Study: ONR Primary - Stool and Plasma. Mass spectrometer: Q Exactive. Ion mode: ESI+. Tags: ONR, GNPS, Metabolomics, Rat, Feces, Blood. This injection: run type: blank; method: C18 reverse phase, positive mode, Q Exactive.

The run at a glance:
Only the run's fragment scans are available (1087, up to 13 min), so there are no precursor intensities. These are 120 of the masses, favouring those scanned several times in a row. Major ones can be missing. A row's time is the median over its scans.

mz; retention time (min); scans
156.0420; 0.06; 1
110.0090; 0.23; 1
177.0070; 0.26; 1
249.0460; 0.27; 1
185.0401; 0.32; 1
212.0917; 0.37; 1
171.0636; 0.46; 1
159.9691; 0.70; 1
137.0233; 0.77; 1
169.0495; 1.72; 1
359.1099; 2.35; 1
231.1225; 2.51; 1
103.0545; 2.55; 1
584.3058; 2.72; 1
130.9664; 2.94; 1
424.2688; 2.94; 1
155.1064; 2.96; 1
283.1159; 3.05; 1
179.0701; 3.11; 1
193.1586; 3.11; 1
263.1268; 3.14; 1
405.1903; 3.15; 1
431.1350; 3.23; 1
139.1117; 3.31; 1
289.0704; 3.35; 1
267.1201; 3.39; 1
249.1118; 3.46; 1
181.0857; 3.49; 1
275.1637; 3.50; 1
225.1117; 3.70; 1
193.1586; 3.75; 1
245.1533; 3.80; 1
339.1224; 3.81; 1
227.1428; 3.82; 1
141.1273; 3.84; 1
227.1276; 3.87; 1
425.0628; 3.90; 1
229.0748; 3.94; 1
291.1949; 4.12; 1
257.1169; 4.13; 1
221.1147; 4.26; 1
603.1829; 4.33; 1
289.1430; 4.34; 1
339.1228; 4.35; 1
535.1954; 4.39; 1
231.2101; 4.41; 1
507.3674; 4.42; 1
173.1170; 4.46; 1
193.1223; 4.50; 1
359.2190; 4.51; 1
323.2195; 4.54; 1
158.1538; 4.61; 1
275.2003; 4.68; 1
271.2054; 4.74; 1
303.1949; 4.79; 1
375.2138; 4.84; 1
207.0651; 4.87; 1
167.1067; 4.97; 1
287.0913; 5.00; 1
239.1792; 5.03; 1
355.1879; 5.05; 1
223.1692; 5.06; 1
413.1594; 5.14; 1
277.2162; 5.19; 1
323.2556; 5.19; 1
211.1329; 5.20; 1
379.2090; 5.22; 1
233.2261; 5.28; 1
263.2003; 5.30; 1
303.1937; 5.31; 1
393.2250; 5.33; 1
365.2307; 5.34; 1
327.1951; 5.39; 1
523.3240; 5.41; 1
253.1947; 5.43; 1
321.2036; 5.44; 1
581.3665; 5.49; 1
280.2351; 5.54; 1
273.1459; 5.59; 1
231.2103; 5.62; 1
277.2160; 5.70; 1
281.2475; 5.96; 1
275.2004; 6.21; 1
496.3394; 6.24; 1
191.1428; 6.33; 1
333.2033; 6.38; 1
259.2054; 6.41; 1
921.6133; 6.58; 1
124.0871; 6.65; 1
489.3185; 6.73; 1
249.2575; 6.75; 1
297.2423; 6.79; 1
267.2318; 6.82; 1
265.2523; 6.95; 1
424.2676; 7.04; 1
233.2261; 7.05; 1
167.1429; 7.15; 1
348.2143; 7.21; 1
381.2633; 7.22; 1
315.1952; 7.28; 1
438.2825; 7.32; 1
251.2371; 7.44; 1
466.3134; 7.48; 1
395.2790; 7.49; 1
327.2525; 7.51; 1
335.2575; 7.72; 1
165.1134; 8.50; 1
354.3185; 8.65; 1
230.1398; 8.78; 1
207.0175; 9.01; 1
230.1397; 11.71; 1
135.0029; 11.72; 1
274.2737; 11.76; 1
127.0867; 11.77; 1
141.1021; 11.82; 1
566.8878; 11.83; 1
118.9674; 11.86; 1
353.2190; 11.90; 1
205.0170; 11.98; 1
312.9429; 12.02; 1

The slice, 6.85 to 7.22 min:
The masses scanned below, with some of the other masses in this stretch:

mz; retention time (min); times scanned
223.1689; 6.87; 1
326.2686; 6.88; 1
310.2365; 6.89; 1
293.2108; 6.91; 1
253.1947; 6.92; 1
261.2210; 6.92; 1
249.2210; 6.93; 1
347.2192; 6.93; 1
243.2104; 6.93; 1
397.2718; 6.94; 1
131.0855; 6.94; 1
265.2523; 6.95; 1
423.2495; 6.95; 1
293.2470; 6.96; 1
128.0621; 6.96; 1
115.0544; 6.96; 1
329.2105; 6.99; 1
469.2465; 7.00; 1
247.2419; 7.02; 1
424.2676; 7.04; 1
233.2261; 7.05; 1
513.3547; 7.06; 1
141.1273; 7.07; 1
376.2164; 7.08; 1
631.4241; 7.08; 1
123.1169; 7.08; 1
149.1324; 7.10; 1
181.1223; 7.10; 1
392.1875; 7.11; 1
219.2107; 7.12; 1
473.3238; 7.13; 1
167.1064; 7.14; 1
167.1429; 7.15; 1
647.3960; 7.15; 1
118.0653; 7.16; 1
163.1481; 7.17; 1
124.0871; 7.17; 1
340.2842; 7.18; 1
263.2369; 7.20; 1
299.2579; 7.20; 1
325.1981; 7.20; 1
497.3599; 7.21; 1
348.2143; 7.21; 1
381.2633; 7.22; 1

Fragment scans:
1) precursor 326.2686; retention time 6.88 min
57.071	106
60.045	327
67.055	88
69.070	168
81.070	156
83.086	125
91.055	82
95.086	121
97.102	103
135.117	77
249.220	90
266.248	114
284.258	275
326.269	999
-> Ion formula C19H36NO3+; adduct and structure open. (p = 0.99).
Fragment ions: m/z 57.071 C4H9+ | m/z 60.045 C2H6NO+ | m/z 67.055 C5H7+ | m/z 69.070 C5H9+ | m/z 81.070 C6H9+ | m/z 83.086 C6H11+ | m/z 91.055 C7H7+ | m/z 95.086 C7H11+ | m/z 97.102 C7H13+ | m/z 135.117 C10H15+ | m/z 266.248 C17H32NO+ (C2H4O2 lost) | m/z 326.269 C19H36NO3+ precursor

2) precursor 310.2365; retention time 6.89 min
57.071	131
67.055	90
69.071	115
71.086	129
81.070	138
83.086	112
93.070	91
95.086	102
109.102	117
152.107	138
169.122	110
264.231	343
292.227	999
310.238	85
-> Ion formula C18H32NO3+; adduct and structure open. (p = 0.98).
Fragment ions: m/z 57.071 C4H9+ | m/z 67.055 C5H7+ | m/z 69.071 C5H9+ | m/z 71.086 C5H11+ | m/z 81.070 C6H9+ | m/z 83.086 C6H11+ | m/z 93.070 C7H9+ | m/z 95.086 C7H11+ | m/z 109.102 C8H13+ | m/z 152.107 C9H14NO+ | m/z 169.122 C10H17O2+ | m/z 292.227 C18H30NO2+ (H2O lost) | m/z 310.238 C18H32NO3+ precursor

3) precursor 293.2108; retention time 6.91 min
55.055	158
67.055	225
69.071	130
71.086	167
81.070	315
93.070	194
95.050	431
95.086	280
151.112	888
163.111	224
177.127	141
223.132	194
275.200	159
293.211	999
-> Ion formula C18H29O3+; adduct and structure open. (p = 1.00).
Fragment ions: m/z 55.055 C4H7+ | m/z 67.055 C5H7+ | m/z 69.071 C5H9+ | m/z 71.086 C5H11+ | m/z 81.070 C6H9+ | m/z 93.070 C7H9+ | m/z 95.050 C6H7O+ | m/z 95.086 C7H11+ | m/z 151.112 C10H15O+ | m/z 163.111 C11H15O+ | m/z 177.127 C12H17O+ | m/z 223.132 C13H19O3+ (C5H10 lost) | m/z 293.211 C18H29O3+ precursor

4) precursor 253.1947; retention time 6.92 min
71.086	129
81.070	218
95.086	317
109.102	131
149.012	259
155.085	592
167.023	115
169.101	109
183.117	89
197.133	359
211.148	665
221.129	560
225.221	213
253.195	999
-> Ion formula probably C19H25+. (p = 0.71).
Fragment ions: m/z 71.086 C5H11+ | m/z 81.070 C6H9+ | m/z 95.086 C7H11+ | m/z 109.102 C8H13+ | m/z 155.085 C12H11+ (C7H14 lost) | m/z 169.101 C13H13+ (C6H12 lost) | m/z 183.117 C14H15+ (C5H10 lost) | m/z 197.133 C15H17+ (C4H8 lost) | m/z 211.148 C16H19+ (C3H6 lost) | m/z 253.195 C19H25+ precursor

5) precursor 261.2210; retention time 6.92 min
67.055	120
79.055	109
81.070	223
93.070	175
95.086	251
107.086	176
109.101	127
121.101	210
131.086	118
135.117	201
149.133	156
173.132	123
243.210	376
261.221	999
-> Tentatively the lipid FA 18:3 (C18H30O2, [M+H-H2O]+). (p = 0.53).
Fragment ions: m/z 67.055 C5H7+ | m/z 79.055 C6H7+ | m/z 81.070 C6H9+ | m/z 93.070 C7H9+ | m/z 95.086 C7H11+ | m/z 107.086 C8H11+ | m/z 109.101 C8H13+ | m/z 121.101 C9H13+ | m/z 131.086 C10H11+ | m/z 135.117 C10H15+ | m/z 149.133 C11H17+ | m/z 173.132 C13H17+ (C5H12O lost) | m/z 243.210 C18H27+ (H2O lost) | m/z 261.221 C18H29O+ precursor

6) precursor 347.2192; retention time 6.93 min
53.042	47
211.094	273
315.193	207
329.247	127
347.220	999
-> Ion formula probably C19H32NaO4+. (p = 0.59).
Ranked candidates for C19H32O4 [M+Na]+: Pironetin, CC=CCC(C)C(OC)C(C)C(O)CC1OC(=O)C=CC1CC: 35% | not listed: 65%
Fragment ions: m/z 211.094 C9H16NaO4+ | m/z 315.193 C18H28NaO3+ (CH4O lost) | m/z 347.220 C19H32NaO4+ precursor

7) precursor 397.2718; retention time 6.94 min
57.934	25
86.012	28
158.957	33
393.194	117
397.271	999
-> Ion formula probably C24H38NaO3+. Another ion of the same compound would help confirm this.

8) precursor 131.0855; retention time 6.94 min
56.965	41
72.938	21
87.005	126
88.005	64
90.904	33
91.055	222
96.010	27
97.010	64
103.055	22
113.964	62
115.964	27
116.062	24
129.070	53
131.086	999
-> Ion formula probably C10H11+.

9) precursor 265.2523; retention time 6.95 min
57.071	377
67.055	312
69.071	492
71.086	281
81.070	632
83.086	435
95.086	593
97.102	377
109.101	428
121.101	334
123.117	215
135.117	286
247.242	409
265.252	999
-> C18H33O+; most likely C18H34O2 as [M+H-H2O]+. No structure assigned. (p = 0.93). Class: Fatty Acyls.
Fragment ions: m/z 57.071 C4H9+ | m/z 67.055 C5H7+ | m/z 69.071 C5H9+ | m/z 71.086 C5H11+ | m/z 81.070 C6H9+ | m/z 83.086 C6H11+ | m/z 95.086 C7H11+ | m/z 97.102 C7H13+ | m/z 109.101 C8H13+ | m/z 121.101 C9H13+ | m/z 123.117 C9H15+ | m/z 135.117 C10H15+ | m/z 247.242 C18H31+ (H2O lost) | m/z 265.252 C18H33O+ precursor

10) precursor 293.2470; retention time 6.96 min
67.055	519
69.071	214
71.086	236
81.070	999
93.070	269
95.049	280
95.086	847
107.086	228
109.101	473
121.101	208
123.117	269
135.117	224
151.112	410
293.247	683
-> Tentatively the lipid FA 18:3 methyl ester (C19H32O2, [M+H]+). (p = 0.57).
Fragment ions: m/z 67.055 C5H7+ | m/z 69.071 C5H9+ | m/z 71.086 C5H11+ | m/z 81.070 C6H9+ | m/z 93.070 C7H9+ | m/z 95.049 C6H7O+ | m/z 95.086 C7H11+ | m/z 107.086 C8H11+ | m/z 109.101 C8H13+ | m/z 121.101 C9H13+ | m/z 123.117 C9H15+ | m/z 135.117 C10H15+ | m/z 151.112 C10H15O+ | m/z 293.247 C19H33O2+ precursor

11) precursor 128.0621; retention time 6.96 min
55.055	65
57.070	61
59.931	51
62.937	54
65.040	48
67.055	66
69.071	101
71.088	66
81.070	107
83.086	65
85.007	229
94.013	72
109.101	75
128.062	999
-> Low-mass fragments fit 67.055 C5H7+. No confident formula. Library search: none.

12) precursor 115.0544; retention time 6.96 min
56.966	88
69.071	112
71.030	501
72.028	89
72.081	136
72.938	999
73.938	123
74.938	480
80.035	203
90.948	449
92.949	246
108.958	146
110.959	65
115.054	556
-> No confident formula. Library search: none.

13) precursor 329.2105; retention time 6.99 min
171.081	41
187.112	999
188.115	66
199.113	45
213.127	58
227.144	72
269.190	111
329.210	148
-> C21H29O3+; most likely C21H28O3 as [M+H]+. No structure assigned. (p = 0.95). Class: Prenol lipids.
Ranked candidates for C21H28O3 [M+H]+: methyl 7-oxodehydroabietate, COC(=O)C1(C)CCCC2(C)c3ccc(C(C)C)cc3C(=O)CC12: 49% | COC(=O)C1(C)CCCC2(C)c3cc(O)c(C(C)C)cc3C=CC12: 10% | C=C(C)c1cc(O)cc2c1CCC1C(C)(C(=O)OC)CCCC21C: 8% | not listed: 33%
Fragment ions: m/z 171.081 C12H11O+ | m/z 187.112 C13H15O+ | m/z 199.113 C14H15O+ | m/z 213.127 C15H17O+ | m/z 227.144 C16H19O+ | m/z 269.190 C19H25O+ (C2H4O2 lost) | m/z 329.210 C21H29O3+ precursor

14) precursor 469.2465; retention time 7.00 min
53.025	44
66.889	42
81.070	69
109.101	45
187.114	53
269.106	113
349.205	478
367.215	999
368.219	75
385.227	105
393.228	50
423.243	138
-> Mass differences fit CH2O2 to 423.243. Low-mass fragments fit 81.070 C6H9+. No confident formula. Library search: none.

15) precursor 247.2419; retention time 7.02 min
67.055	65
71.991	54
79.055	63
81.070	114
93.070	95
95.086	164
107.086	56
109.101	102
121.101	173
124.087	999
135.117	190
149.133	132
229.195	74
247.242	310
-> Comes out with scan 9, and together they fit one molecule, C18H34O2, as [M+H-H2O]+ there and [M+H-2H2O]+ here. So this ion is probably C18H31+.

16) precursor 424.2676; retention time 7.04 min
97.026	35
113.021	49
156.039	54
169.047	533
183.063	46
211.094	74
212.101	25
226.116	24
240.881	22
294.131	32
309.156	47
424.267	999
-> Ion formula probably C21H39NNaO6+. This scan alone may not settle the call. (p = 0.89).
Fragment ions: m/z 97.026 C3H6NaO2+ | m/z 113.021 C3H6NaO3+ | m/z 169.047 C6H10NaO4+ | m/z 183.063 C7H12NaO4+ | m/z 211.094 C9H16NaO4+ | m/z 294.131 C13H21NNaO5+ | m/z 424.267 C21H39NNaO6+ precursor

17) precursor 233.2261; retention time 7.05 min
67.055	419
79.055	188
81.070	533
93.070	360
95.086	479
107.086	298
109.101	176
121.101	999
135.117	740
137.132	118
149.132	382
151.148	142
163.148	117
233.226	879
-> Ion formula C17H29+; adduct and structure open. (p = 1.00).
Ranked candidates for C17H30O [M+H-H2O]+: heptadeca-7,9,12-trien-6-ol, CCCCC=CCC=CC=CC(O)CCCCC: 11% | C=CCCCCCC(O)C=CC=CCCCCC (in silico): 4% | not listed: 85%
Fragment ions: m/z 67.055 C5H7+ | m/z 79.055 C6H7+ | m/z 81.070 C6H9+ | m/z 93.070 C7H9+ | m/z 95.086 C7H11+ | m/z 107.086 C8H11+ | m/z 109.101 C8H13+ | m/z 121.101 C9H13+ | m/z 135.117 C10H15+ (C7H14 lost) | m/z 137.132 C10H17+ (C7H12 lost) | m/z 149.132 C11H17+ (C6H12 lost) | m/z 151.148 C11H19+ (C6H10 lost) | m/z 163.148 C12H19+ (C5H10 lost) | m/z 233.226 C17H29+ precursor

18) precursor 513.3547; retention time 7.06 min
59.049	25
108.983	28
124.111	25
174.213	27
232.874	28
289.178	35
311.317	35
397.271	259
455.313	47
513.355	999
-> Ion formula probably C30H50NaO5+. Another ion of the same compound would help confirm this.

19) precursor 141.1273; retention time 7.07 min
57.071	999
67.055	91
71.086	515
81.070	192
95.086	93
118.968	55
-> Ion formula C9H17O+; adduct and structure open. (p = 1.00).
Fragment ions: m/z 57.071 C4H9+ (C5H8O lost) | m/z 67.055 C5H7+ (C4H10O lost) | m/z 71.086 C5H11+ (C4H6O lost) | m/z 81.070 C6H9+ (C3H8O lost) | m/z 95.086 C7H11+ (C2H6O lost)

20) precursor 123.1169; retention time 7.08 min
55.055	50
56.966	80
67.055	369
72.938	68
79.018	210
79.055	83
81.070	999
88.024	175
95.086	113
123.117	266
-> Ion formula C9H15+; adduct and structure open. (p = 1.00).
Fragment ions: m/z 55.055 C4H7+ (C5H8 lost) | m/z 67.055 C5H7+ (C4H8 lost) | m/z 79.055 C6H7+ (C3H8 lost) | m/z 81.070 C6H9+ (C3H6 lost) | m/z 95.086 C7H11+ (C2H4 lost) | m/z 123.117 C9H15+ precursor

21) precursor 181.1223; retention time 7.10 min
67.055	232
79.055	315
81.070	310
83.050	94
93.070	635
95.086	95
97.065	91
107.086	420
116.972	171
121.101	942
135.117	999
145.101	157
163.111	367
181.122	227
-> Likely Dihydroactinidiolide, CC1(C)CCCC2(C)OC(=O)C=C12 (C11H16O2, [M+H]+). (p = 0.80). Class: Benzofurans.
Ranked candidates for C11H16O2 [M+H]+: Dihydroactinidiolide, CC1(C)CCCC2(C)OC(=O)C=C12: 80% | not listed: 20%
Fragment ions: m/z 67.055 C5H7+ | m/z 79.055 C6H7+ | m/z 81.070 C6H9+ | m/z 83.050 C5H7O+ (C6H10O lost) | m/z 93.070 C7H9+ (C4H8O2 lost) | m/z 95.086 C7H11+ (C4H6O2 lost) | m/z 97.065 C6H9O+ (C5H8O lost) | m/z 107.086 C8H11+ (C3H6O2 lost) | m/z 121.101 C9H13+ (C2H4O2 lost) | m/z 135.117 C10H15+ (CH2O2 lost) | m/z 145.101 C11H13+ (2 H2O lost) | m/z 163.111 C11H15O+ (H2O lost) | m/z 181.122 C11H17O2+ precursor

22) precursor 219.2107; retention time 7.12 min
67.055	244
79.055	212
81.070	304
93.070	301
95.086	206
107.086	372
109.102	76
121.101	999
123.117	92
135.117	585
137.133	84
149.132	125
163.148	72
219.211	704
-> Ion formula C16H27+; adduct and structure open. (p = 1.00).
Fragment ions: m/z 67.055 C5H7+ | m/z 79.055 C6H7+ | m/z 81.070 C6H9+ | m/z 93.070 C7H9+ | m/z 95.086 C7H11+ | m/z 107.086 C8H11+ | m/z 109.102 C8H13+ | m/z 121.101 C9H13+ (C7H14 lost) | m/z 123.117 C9H15+ (C7H12 lost) | m/z 135.117 C10H15+ (C6H12 lost) | m/z 137.133 C10H17+ (C6H10 lost) | m/z 149.132 C11H17+ (C5H10 lost) | m/z 163.148 C12H19+ (C4H8 lost) | m/z 219.211 C16H27+ precursor

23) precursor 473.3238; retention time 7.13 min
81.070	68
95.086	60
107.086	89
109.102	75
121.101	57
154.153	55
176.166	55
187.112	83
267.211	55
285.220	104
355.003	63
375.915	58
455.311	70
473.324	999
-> Ion formula probably C27H46NaO5+. Another ion of the same compound would help confirm this. (p = 0.74).
Fragment ions: m/z 81.070 C6H9+ | m/z 95.086 C7H11+ | m/z 107.086 C8H11+ | m/z 109.102 C8H13+ | m/z 121.101 C9H13+ | m/z 187.112 C13H15O+ | m/z 285.220 C18H30NaO+ | m/z 473.324 C27H46NaO5+ precursor

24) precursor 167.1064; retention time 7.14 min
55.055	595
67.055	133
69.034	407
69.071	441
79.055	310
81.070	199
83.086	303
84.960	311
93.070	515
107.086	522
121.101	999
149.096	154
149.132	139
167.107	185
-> C10H15O2+; most likely C10H14O2 as [M+H]+. No structure assigned. (p = 0.92).
Ranked candidates for C10H14O2 [M+H]+: Nepetalactone, CC1=COC(=O)C2C(C)CCC12: 7% | 3-propan-2-ylidene-5-prop-1-en-2-yloxolan-2-one, C=C(C)C1CC(=C(C)C)C(=O)O1: 7% | Mintlactone, CC1=C2CCC(C)CC2OC1=O: 4% | 2,4-dimethyl-3-(2-methylprop-1-enyl)-2H-furan-5-one, CC(C)=CC1=C(C)C(=O)OC1C: 4% | not listed: 78%
Fragment ions: m/z 55.055 C4H7+ | m/z 67.055 C5H7+ | m/z 69.034 C4H5O+ (C6H10O lost) | m/z 69.071 C5H9+ (C5H6O2 lost) | m/z 79.055 C6H7+ (C4H8O2 lost) | m/z 81.070 C6H9+ (C4H6O2 lost) | m/z 83.086 C6H11+ (C4H4O2 lost) | m/z 93.070 C7H9+ (C3H6O2 lost) | m/z 107.086 C8H11+ (C2H4O2 lost) | m/z 121.101 C9H13+ (CH2O2 lost) | m/z 149.096 C10H13O+ (H2O lost) | m/z 167.107 C10H15O2+ precursor

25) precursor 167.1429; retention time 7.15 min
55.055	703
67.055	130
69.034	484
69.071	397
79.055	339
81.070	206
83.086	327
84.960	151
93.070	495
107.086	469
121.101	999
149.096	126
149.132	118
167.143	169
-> Ion formula C11H19O+; adduct and structure open. (p = 1.00).
Fragment ions: m/z 55.055 C4H7+ | m/z 67.055 C5H7+ | m/z 69.034 C4H5O+ (C7H14 lost) | m/z 69.071 C5H9+ (C6H10O lost) | m/z 79.055 C6H7+ (C5H12O lost) | m/z 81.070 C6H9+ (C5H10O lost) | m/z 83.086 C6H11+ (C5H8O lost) | m/z 93.070 C7H9+ (C4H10O lost) | m/z 107.086 C8H11+ (C3H8O lost) | m/z 121.101 C9H13+ (C2H6O lost) | m/z 149.132 C11H17+ (H2O lost) | m/z 167.143 C11H19O+ precursor

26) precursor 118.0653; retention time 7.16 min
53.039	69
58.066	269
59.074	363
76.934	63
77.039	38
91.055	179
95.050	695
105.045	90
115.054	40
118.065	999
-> Ion formula C8H8N+; adduct and structure open.

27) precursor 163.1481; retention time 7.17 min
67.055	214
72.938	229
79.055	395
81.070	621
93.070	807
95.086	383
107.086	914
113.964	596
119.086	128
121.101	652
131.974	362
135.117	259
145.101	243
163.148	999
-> Ion formula C12H19+; adduct and structure open. (p = 0.99).
Fragment ions: m/z 67.055 C5H7+ (C7H12 lost) | m/z 79.055 C6H7+ (C6H12 lost) | m/z 81.070 C6H9+ (C6H10 lost) | m/z 93.070 C7H9+ (C5H10 lost) | m/z 95.086 C7H11+ (C5H8 lost) | m/z 107.086 C8H11+ (C4H8 lost) | m/z 119.086 C9H11+ (C3H8 lost) | m/z 121.101 C9H13+ (C3H6 lost) | m/z 135.117 C10H15+ (C2H4 lost) | m/z 163.148 C12H19+ precursor

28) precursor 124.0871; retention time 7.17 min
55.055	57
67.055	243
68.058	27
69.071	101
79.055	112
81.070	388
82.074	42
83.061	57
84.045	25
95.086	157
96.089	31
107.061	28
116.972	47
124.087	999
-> C6H10N3+; most likely C6H9N3 as [M+H]+. No structure assigned.

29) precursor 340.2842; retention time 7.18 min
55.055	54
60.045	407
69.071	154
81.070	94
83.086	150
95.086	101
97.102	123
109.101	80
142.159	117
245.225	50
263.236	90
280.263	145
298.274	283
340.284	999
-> C20H38NO3+; most likely C20H37NO3 as [M+H]+. No structure assigned. (p = 0.80).
Fragment ions: m/z 55.055 C4H7+ | m/z 60.045 C2H6NO+ | m/z 69.071 C5H9+ | m/z 81.070 C6H9+ | m/z 83.086 C6H11+ | m/z 95.086 C7H11+ | m/z 97.102 C7H13+ | m/z 109.101 C8H13+ | m/z 142.159 C9H20N+ | m/z 280.263 C18H34NO+ (C2H4O2 lost) | m/z 298.274 C18H36NO2+ (C2H2O lost) | m/z 340.284 C20H38NO3+ precursor

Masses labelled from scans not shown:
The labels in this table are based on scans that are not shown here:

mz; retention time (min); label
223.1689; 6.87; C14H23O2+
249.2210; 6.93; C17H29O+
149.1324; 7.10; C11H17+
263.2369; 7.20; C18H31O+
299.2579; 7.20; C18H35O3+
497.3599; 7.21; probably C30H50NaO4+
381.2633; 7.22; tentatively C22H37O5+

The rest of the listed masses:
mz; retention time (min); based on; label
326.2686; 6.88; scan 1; C19H36NO3+
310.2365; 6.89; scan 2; C18H32NO3+
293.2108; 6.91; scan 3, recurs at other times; C18H29O3+ (perhaps background, or a peak's tail)
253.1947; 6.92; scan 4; tentatively C19H25+
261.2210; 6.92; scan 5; tentatively FA 18:3, C18H30O2 [M+H-H2O]+
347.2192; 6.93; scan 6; tentatively C19H32NaO4+
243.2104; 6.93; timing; probably [M+H-2H2O]+ of the molecule that gives 261.2210 (tentatively FA 18:3)
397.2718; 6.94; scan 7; tentatively C24H38NaO3+
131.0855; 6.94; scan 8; tentatively C10H11+
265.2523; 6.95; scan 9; probably C18H34O2 [M+H-H2O]+
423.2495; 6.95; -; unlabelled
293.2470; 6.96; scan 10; tentatively FA 18:3 methyl ester, C19H32O2 [M+H]+
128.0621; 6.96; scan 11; unlabelled
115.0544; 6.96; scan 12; unlabelled
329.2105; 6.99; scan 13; probably C21H28O3 [M+H]+
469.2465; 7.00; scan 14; unlabelled
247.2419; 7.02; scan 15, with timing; probably [M+H-2H2O]+ of the molecule that gives 265.2523 (C18H34O2)
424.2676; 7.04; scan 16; tentatively C21H39NNaO6+
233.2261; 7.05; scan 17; C17H29+
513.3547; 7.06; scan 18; tentatively C30H50NaO5+
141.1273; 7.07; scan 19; C9H17O+
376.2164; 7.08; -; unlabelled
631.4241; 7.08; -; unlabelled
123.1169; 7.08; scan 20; C9H15+
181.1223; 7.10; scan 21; likely Dihydroactinidiolide, C11H16O2 [M+H]+
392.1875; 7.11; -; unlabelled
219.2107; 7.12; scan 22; C16H27+
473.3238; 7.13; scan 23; tentatively C27H46NaO5+
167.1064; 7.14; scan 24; probably C10H14O2 [M+H]+
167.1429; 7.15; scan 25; C11H19O+
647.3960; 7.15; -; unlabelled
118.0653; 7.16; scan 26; probably C8H8N+
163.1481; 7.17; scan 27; C12H19+
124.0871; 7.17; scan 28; probably C6H9N3 [M+H]+
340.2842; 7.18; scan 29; probably C20H37NO3 [M+H]+
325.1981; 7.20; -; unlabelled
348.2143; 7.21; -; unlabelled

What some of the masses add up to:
- At 6.92 min, 2 masses probably come from one molecule, tentatively FA 18:3 (C18H30O2): 261.2210 [M+H-H2O]+ and 243.2104 [M+H-2H2O]+.
- At 6.95 min, 2 masses probably come from one molecule, C18H34O2: 265.2523 [M+H-H2O]+ and 247.2419 [M+H-2H2O]+.